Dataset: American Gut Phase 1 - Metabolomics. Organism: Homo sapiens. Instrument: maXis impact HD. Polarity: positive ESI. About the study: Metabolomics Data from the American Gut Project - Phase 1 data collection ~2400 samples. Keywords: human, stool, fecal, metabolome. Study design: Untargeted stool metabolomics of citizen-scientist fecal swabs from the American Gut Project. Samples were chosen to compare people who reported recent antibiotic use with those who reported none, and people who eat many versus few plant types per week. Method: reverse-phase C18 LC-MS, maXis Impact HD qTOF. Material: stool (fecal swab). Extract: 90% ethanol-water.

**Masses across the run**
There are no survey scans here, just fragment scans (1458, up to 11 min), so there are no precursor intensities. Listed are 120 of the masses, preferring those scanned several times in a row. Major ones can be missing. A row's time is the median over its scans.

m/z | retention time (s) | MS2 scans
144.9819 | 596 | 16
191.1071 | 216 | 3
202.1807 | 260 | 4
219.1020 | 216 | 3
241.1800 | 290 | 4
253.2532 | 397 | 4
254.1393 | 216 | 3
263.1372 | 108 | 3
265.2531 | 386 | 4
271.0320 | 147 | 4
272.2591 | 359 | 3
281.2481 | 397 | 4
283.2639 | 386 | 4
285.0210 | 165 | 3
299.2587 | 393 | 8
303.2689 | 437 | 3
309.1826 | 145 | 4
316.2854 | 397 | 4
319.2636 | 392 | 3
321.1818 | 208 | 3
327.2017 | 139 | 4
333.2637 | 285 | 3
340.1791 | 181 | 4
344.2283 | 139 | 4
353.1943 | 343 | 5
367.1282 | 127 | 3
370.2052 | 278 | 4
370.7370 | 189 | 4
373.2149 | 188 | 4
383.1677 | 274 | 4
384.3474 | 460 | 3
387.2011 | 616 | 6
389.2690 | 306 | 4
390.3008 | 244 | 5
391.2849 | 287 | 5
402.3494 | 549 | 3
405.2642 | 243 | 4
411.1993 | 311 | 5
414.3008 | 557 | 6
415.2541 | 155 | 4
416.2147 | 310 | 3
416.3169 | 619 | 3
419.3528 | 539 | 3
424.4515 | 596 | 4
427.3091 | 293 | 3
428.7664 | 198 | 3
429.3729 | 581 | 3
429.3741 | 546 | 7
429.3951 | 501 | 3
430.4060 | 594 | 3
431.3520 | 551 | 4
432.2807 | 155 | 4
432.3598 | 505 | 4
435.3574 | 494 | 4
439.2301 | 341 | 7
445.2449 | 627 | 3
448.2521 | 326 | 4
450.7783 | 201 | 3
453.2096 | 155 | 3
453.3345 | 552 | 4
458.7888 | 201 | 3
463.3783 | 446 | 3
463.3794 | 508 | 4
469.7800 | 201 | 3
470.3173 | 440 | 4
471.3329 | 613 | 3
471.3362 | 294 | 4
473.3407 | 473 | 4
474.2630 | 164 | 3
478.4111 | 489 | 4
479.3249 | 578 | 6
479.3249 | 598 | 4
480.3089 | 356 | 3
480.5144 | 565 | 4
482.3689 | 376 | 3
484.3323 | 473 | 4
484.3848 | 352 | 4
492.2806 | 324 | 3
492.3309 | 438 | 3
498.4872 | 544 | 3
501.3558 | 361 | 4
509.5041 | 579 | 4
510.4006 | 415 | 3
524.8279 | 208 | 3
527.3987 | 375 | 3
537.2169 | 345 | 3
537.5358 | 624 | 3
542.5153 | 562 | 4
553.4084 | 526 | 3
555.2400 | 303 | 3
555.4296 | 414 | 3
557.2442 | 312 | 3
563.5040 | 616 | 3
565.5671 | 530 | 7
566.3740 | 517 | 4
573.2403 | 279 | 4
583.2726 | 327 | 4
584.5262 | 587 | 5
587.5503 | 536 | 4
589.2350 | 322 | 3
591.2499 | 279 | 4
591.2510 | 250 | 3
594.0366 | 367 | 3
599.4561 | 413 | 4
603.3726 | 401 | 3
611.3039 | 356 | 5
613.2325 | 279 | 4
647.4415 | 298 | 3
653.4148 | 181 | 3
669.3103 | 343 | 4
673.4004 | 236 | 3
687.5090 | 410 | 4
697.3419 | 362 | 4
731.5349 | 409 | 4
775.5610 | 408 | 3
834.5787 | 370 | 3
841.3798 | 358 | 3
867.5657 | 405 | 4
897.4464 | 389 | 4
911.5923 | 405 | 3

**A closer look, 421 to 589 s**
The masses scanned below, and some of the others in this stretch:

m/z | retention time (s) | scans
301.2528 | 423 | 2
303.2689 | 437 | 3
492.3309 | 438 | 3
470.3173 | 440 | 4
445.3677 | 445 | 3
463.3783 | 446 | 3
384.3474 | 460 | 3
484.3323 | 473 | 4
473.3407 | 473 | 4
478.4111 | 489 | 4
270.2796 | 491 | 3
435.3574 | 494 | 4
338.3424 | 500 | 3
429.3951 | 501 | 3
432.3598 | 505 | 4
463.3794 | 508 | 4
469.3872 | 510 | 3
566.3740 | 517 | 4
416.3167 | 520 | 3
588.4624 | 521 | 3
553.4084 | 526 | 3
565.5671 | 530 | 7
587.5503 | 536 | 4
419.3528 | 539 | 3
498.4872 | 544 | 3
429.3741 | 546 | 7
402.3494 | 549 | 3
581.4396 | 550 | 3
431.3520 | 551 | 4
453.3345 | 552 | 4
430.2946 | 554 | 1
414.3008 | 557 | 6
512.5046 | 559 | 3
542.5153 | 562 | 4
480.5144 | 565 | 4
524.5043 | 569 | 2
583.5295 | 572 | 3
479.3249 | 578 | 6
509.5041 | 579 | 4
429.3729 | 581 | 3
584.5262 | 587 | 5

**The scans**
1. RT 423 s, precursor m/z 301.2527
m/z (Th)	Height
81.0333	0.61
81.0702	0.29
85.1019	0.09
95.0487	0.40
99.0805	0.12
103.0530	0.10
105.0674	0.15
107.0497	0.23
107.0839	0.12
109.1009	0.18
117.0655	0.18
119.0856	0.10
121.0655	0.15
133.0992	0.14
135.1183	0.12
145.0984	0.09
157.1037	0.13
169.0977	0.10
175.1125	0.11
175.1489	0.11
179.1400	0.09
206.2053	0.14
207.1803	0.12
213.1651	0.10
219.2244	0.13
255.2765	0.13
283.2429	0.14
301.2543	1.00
The ion is C21H33O+. Confidence 0.96.
Ranked candidates for C21H32O [M+H]+: 5alpha-Pregn-2-en-20-one, CC(=O)C1CCC2C3CCC4CC=CCC4(C)C3CCC12C (14%) | Allylestrenol, C=CCC1(O)CCC2C3CCC4=CCCCC4C3CCC21C (9%) | C=CC1(O)CCC2C3CCC4CC=CCC4(C)C3CCC21C (5%) | something else (72%)
Annotated peaks: m/z 81.0333 C5H5O+ | m/z 81.0702 C6H9+ | m/z 85.1019 C6H13+ | m/z 95.0487 C6H7O+ | m/z 99.0805 C6H11O+ | m/z 107.0497 C7H7O+ | m/z 109.1009 C8H13+ | m/z 119.0856 C9H11+ | m/z 121.0655 C8H9O+ | m/z 175.1125 C12H15O+ | m/z 175.1489 C13H19+ | m/z 213.1651 C16H21+ loss of C5H12O | m/z 283.2429 C21H31+ loss of H2O | m/z 301.2543 C21H33O+ precursor

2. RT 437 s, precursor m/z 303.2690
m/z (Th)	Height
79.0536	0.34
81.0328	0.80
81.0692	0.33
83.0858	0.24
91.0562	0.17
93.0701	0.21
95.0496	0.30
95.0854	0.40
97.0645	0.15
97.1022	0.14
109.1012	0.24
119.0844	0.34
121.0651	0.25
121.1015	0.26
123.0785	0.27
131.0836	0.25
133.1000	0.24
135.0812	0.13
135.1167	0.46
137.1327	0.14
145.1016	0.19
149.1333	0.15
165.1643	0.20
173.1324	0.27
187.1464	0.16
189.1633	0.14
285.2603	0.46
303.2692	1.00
The ion is C21H35O+. Confidence 1.00.
Ranked candidates for C21H34O [M+H]+: 2-[(8Z,11Z)-heptadeca-8,11-dienyl]furan, CCCCCC=CCC=CCCCCCCCc1ccco1 (11%) | something else (89%)
Annotated peaks: m/z 79.0536 C6H7+ | m/z 81.0328 C5H5O+ | m/z 81.0692 C6H9+ | m/z 83.0858 C6H11+ | m/z 93.0701 C7H9+ | m/z 95.0496 C6H7O+ | m/z 95.0854 C7H11+ | m/z 97.0645 C6H9O+ | m/z 97.1022 C7H13+ | m/z 109.1012 C8H13+ | m/z 121.0651 C8H9O+ | m/z 121.1015 C9H13+ | m/z 135.0812 C9H11O+ | m/z 135.1167 C10H15+ | m/z 137.1327 C10H17+ | m/z 145.1016 C11H13+ | m/z 149.1333 C11H17+ | m/z 165.1643 C12H21+ | m/z 173.1324 C13H17+ | m/z 189.1633 C14H21+ | m/z 303.2692 C21H35O+ precursor

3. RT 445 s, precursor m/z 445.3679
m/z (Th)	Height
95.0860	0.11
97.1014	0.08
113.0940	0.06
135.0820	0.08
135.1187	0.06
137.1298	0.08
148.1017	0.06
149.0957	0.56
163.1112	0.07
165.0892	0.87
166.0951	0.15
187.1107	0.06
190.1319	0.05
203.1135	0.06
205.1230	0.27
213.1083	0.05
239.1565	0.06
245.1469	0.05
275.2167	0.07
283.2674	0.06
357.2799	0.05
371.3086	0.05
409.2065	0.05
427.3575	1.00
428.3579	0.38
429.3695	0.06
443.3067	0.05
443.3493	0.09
The ion is C29H49O3+. Confidence 0.98. Likely class: Prenol lipids.
Annotated peaks: m/z 95.0860 C7H11+ | m/z 97.1014 C7H13+ | m/z 149.0957 C10H13O+ | m/z 163.1112 C11H15O+ | m/z 187.1107 C13H15O+ | m/z 205.1230 C13H17O2+ | m/z 357.2799 C24H37O2+ loss of C5H12O | m/z 427.3575 C29H47O2+ loss of H2O

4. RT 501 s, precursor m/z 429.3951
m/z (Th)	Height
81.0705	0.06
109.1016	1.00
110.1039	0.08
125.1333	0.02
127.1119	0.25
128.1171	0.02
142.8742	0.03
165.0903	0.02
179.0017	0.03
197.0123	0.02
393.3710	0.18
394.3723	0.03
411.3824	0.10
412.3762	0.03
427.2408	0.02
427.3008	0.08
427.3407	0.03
Ion C26H53O4+, likely [M+H]+ of C26H52O4; structure open. Confidence 0.97.
Annotated peaks: m/z 81.0705 C6H9+ | m/z 109.1016 C8H13+ | m/z 127.1119 C8H15O+ | m/z 393.3710 C26H49O2+ loss of 2 H2O | m/z 411.3824 C26H51O3+ loss of H2O

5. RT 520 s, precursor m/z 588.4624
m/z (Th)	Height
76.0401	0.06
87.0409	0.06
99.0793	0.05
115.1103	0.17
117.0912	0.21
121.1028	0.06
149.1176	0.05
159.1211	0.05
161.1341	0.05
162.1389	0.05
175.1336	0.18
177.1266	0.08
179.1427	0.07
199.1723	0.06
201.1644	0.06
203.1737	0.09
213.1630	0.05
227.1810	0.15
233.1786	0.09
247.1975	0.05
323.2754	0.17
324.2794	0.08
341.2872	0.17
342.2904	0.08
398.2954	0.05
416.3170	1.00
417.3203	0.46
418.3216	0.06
The ion is C36H62NO5+. Confidence 0.94.
Ranked candidates for C36H61NO5 [M+H]+: CCCCCCCCCC(=O)OC1CCC2(C)C(CCC3C2CCC2(C)C(C(C)CCC(=O)NCC(=O)O)CCC32)C1 (15%) | CCC(C)(C)C(=O)OC1CCC2(C)C(CCC3C2CCC2(C)C(C(C)CCC(=O)NCC(=O)OC(C)(C)C)CCC32)C1 (6%) | something else (79%)
Annotated peaks: m/z 76.0401 C2H6NO2+ | m/z 117.0912 C6H13O2+ | m/z 149.1176 C7H17O3+ | m/z 175.1336 C9H19O3+ | m/z 177.1266 C12H17O+ | m/z 179.1427 C12H19O+ | m/z 201.1644 C15H21+ | m/z 213.1630 C16H21+ | m/z 227.1810 C17H23+ | m/z 323.2754 C24H35+ | m/z 416.3170 C26H42NO3+

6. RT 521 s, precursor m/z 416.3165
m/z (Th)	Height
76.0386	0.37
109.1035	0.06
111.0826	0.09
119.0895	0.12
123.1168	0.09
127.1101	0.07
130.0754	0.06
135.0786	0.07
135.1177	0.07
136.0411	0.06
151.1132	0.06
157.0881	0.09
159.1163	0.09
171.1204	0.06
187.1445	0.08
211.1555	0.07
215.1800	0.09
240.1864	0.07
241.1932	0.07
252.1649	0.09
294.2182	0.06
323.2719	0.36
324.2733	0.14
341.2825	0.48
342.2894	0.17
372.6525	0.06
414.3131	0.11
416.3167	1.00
The ion is C26H42NO3+. Confidence 0.99. Likely class: Steroids and steroid derivatives. Possibly formed in the source.
Annotated peaks: m/z 76.0386 C2H6NO2+ | m/z 123.1168 C9H15+ | m/z 135.1177 C10H15+ | m/z 157.0881 C11H11N+• | m/z 159.1163 C12H15+ | m/z 215.1800 C16H23+ | m/z 240.1864 C18H24+• | m/z 294.2182 C18H30O3+• | m/z 323.2719 C24H35+ loss of C2H7NO3 | m/z 341.2825 C24H37O+ loss of C2H5NO2 | m/z 416.3167 C26H42NO3+ precursor

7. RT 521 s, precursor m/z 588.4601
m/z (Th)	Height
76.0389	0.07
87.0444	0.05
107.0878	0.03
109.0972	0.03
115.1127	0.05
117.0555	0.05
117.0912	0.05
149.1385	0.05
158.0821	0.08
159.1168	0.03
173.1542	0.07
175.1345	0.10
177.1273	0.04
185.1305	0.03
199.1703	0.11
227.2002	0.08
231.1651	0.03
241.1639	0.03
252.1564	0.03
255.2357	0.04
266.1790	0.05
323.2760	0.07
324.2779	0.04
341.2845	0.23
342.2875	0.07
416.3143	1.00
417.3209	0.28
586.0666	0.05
Ion C36H62NO5+, likely [M+H]+ of C36H61NO5; structure open. Confidence 0.75.
Ranked candidates for C36H61NO5 [M+H]+: CCCCCCCCCC(=O)OC1CCC2(C)C(CCC3C2CCC2(C)C(C(C)CCC(=O)NCC(=O)O)CCC32)C1 (38%) | CCC(C)(C)C(=O)OC1CCC2(C)C(CCC3C2CCC2(C)C(C(C)CCC(=O)NCC(=O)OC(C)(C)C)CCC32)C1 (15%) | something else (47%)
Annotated peaks: m/z 76.0389 C2H6NO2+ | m/z 87.0444 C4H7O2+ | m/z 115.1127 C7H15O+ | m/z 117.0555 C5H9O3+ | m/z 117.0912 C6H13O2+ | m/z 158.0821 C7H12NO3+ | m/z 173.1542 C10H21O2+ | m/z 177.1273 C12H17O+ | m/z 199.1703 C12H23O2+ | m/z 227.2002 C14H27O2+ | m/z 341.2845 C24H37O+ | m/z 416.3143 C26H42NO3+

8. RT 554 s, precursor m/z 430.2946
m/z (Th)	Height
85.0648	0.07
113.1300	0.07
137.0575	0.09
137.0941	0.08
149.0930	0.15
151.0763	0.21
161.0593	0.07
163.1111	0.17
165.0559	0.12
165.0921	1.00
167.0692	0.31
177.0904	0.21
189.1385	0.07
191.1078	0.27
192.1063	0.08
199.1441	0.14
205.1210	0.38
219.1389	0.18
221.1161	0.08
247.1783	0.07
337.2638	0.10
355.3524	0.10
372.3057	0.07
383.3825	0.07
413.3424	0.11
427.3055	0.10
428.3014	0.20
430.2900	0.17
Best ion formula, uncertain: C26H40NO4+. A better scan would help confirm this. Confidence 0.76.
Annotated peaks: m/z 85.0648 C5H9O+ | m/z 151.0763 C9H11O2+ | m/z 161.0593 C10H9O2+ | m/z 163.1111 C11H15O+ | m/z 165.0921 C10H13O2+ | m/z 177.0904 C11H13O2+ | m/z 191.1078 C12H15O2+ | m/z 219.1389 C14H19O2+ | m/z 221.1161 C13H17O3+

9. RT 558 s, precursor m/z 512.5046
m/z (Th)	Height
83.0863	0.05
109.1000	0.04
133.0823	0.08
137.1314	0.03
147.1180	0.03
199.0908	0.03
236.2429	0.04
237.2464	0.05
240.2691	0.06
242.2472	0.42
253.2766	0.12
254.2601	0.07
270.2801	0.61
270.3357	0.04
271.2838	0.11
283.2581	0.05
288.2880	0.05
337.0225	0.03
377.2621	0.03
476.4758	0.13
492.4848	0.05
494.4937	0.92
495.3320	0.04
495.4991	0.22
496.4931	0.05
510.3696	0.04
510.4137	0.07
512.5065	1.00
Ion C32H66NO3+, likely [M+H]+ of C32H65NO3; structure open. Confidence 0.95.
Annotated peaks: m/z 83.0863 C6H11+ | m/z 240.2691 C16H34N+ | m/z 242.2472 C15H32NO+ | m/z 270.2801 C17H36NO+ | m/z 494.4937 C32H64NO2+ loss of H2O | m/z 512.5065 C32H66NO3+ precursor

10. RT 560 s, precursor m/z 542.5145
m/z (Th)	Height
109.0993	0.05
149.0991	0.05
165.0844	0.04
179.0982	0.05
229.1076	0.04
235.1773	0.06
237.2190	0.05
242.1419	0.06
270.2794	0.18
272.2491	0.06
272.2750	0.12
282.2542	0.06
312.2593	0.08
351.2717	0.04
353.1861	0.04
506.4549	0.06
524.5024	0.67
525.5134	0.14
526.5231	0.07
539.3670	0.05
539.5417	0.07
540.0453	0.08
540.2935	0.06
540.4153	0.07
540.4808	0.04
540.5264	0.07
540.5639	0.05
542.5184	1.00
The ion is C33H68NO4+. Confidence 0.94.
Annotated peaks: m/z 270.2794 C17H36NO+ | m/z 524.5024 C33H66NO3+ loss of H2O | m/z 542.5184 C33H68NO4+ precursor

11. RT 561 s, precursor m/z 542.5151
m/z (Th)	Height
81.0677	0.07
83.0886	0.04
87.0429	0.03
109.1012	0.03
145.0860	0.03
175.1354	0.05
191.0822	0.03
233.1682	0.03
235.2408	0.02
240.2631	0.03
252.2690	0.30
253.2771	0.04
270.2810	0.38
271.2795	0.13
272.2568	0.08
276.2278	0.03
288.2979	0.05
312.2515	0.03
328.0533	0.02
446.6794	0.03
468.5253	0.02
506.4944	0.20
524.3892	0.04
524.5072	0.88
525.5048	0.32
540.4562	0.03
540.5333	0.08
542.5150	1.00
Ion C33H68NO4+, likely [M+H]+ of C33H67NO4; structure open. Confidence 0.96.
Annotated peaks: m/z 252.2690 C17H34N+ | m/z 506.4944 C33H64NO2+ loss of 2 H2O | m/z 524.5072 C33H66NO3+ loss of H2O | m/z 542.5150 C33H68NO4+ precursor

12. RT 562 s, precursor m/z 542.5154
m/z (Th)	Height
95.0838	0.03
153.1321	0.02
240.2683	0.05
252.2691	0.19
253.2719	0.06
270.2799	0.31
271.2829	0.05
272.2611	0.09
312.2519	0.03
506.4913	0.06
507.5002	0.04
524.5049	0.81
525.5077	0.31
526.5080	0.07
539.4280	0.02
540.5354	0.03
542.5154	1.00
Ion C33H68NO4+, likely [M+H]+ of C33H67NO4; structure open. Confidence 0.98.
Annotated peaks: m/z 240.2683 C16H34N+ | m/z 252.2691 C17H34N+ | m/z 270.2799 C17H36NO+ | m/z 506.4913 C33H64NO2+ loss of 2 H2O | m/z 524.5049 C33H66NO3+ loss of H2O | m/z 542.5154 C33H68NO4+ precursor

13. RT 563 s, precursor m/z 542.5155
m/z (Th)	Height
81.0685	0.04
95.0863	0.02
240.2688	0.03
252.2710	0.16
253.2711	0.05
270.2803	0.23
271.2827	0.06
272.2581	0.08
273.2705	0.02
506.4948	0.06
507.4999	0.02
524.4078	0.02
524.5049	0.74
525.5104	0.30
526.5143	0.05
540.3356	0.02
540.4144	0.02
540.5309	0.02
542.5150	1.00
Ion C33H68NO4+, likely [M+H]+ of C33H67NO4; structure open. Confidence 0.98.
Annotated peaks: m/z 270.2803 C17H36NO+ | m/z 272.2581 C16H34NO2+ | m/z 506.4948 C33H64NO2+ loss of 2 H2O | m/z 524.5049 C33H66NO3+ loss of H2O | m/z 542.5150 C33H68NO4+ precursor

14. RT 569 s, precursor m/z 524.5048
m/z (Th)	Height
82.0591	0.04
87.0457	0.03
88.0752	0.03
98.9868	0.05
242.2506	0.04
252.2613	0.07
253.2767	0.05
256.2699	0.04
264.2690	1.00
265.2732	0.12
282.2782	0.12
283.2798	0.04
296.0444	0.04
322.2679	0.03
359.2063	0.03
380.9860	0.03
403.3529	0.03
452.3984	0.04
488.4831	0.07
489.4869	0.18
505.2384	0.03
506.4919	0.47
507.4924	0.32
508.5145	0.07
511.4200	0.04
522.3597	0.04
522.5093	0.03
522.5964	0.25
ceramide; Cer 18:1;O2/15:0; C33H65NO3; [M+H]+.
Annotated peaks: m/z 264.2690 C18H34N+ | m/z 282.2782 C18H36NO+ | m/z 488.4831 C33H62NO+ loss of 2 H2O | m/z 506.4919 C33H64NO2+ loss of H2O

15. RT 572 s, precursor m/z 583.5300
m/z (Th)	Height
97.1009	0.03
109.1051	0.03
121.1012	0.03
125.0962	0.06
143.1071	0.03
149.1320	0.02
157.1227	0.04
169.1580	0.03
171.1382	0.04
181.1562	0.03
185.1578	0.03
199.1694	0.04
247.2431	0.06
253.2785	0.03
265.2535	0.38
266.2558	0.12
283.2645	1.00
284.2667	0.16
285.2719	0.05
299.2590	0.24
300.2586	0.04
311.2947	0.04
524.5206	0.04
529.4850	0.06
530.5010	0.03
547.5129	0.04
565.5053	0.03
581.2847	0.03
Ion C36H71O5+, likely [M+H]+ of C36H70O5; structure open. Confidence 0.94.
Ranked candidates for C36H70O5 [M+H]+: 12-(12-hydroxyoctadecanoyloxy)octadecanoic acid, CCCCCCC(O)CCCCCCCCCCC(=O)OC(CCCCCC)CCCCCCCCCCC(=O)O (13%) | 12-(7-hydroxyoctadecanoyloxy)octadecanoic acid, CCCCCCCCCCCC(O)CCCCCC(=O)OC(CCCCCC)CCCCCCCCCCC(=O)O (6%) | something else (81%)
Annotated peaks: m/z 125.0962 C8H13O+ | m/z 157.1227 C9H17O2+ | m/z 171.1382 C10H19O2+ | m/z 199.1694 C12H23O2+ | m/z 247.2431 C18H31+ | m/z 265.2535 C18H33O+ | m/z 283.2645 C18H35O2+ | m/z 299.2590 C18H35O3+ | m/z 529.4850 C32H65O5+ loss of C4H6

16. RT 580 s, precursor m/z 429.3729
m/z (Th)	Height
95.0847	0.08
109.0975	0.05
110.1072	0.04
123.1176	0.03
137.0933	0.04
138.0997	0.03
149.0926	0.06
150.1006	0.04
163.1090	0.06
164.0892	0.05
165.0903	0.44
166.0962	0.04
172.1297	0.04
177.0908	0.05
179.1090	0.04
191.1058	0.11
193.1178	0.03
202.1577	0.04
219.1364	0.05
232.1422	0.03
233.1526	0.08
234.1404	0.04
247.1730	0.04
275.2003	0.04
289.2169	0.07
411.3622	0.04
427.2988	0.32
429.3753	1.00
The ion is C29H49O2+. Confidence 0.98.
Annotated peaks: m/z 95.0847 C7H11+ | m/z 123.1176 C9H15+ | m/z 165.0903 C10H13O2+ | m/z 177.0908 C11H13O2+ | m/z 191.1058 C12H15O2+ | m/z 233.1526 C15H21O2+ | m/z 275.2003 C18H27O2+ | m/z 289.2169 C19H29O2+ | m/z 411.3622 C29H47O+ loss of H2O | m/z 429.3753 C29H49O2+ precursor

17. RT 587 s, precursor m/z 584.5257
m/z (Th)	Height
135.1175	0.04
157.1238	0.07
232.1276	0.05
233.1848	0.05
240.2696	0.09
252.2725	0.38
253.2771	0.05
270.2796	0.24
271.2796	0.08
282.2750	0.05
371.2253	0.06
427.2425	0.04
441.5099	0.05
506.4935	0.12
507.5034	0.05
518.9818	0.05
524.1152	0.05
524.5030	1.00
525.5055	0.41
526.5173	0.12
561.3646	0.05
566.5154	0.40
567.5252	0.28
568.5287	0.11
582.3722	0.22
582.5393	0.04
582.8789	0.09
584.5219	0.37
Ion C35H70NO5+, likely [M+H]+ of C35H69NO5; structure open. Confidence 0.94.
Annotated peaks: m/z 135.1175 C10H15+ | m/z 240.2696 C16H34N+ | m/z 270.2796 C17H36NO+ | m/z 506.4935 C33H64NO2+ loss of C2H6O3 | m/z 524.5030 C33H66NO3+ loss of C2H4O2 | m/z 526.5173 C33H68NO3+ loss of C2H2O2 | m/z 566.5154 C35H68NO4+ loss of H2O | m/z 584.5219 C35H70NO5+ precursor

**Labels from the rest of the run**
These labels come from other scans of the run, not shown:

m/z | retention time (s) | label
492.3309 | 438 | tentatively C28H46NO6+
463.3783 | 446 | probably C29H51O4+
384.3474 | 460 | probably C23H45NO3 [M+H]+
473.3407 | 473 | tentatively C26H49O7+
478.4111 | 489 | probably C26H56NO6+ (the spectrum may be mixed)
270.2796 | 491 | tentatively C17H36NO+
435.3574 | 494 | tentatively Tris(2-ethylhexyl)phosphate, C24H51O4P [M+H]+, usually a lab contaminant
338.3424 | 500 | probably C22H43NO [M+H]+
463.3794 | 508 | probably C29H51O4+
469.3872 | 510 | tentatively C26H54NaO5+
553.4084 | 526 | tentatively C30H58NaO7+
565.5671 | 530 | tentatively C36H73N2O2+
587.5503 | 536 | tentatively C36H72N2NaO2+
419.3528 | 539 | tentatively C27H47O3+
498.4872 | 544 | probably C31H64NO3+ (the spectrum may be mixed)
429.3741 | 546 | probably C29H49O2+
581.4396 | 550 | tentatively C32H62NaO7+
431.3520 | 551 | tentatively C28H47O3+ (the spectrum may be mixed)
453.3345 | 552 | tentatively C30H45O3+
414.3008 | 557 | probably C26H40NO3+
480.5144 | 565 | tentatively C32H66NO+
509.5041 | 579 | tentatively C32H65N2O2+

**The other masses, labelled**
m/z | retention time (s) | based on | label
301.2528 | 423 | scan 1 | C21H33O+
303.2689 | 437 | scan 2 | C21H35O+
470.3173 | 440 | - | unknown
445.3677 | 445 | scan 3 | C29H49O3+
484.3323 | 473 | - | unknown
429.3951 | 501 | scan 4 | probably C26H52O4 [M+H]+
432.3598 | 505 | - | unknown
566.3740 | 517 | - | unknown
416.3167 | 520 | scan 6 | C26H42NO3+
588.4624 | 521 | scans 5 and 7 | probably C36H61NO5 [M+H]+
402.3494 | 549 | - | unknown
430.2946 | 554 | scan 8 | tentatively C26H40NO4+
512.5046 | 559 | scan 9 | probably C32H65NO3 [M+H]+
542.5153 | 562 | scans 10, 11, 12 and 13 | probably C33H67NO4 [M+H]+
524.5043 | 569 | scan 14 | Cer 18:1;O2/15:0, C33H65NO3 [M+H]+
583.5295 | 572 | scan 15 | probably C36H70O5 [M+H]+
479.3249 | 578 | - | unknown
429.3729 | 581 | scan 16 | C29H49O2+
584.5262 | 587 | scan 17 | probably C35H69NO5 [M+H]+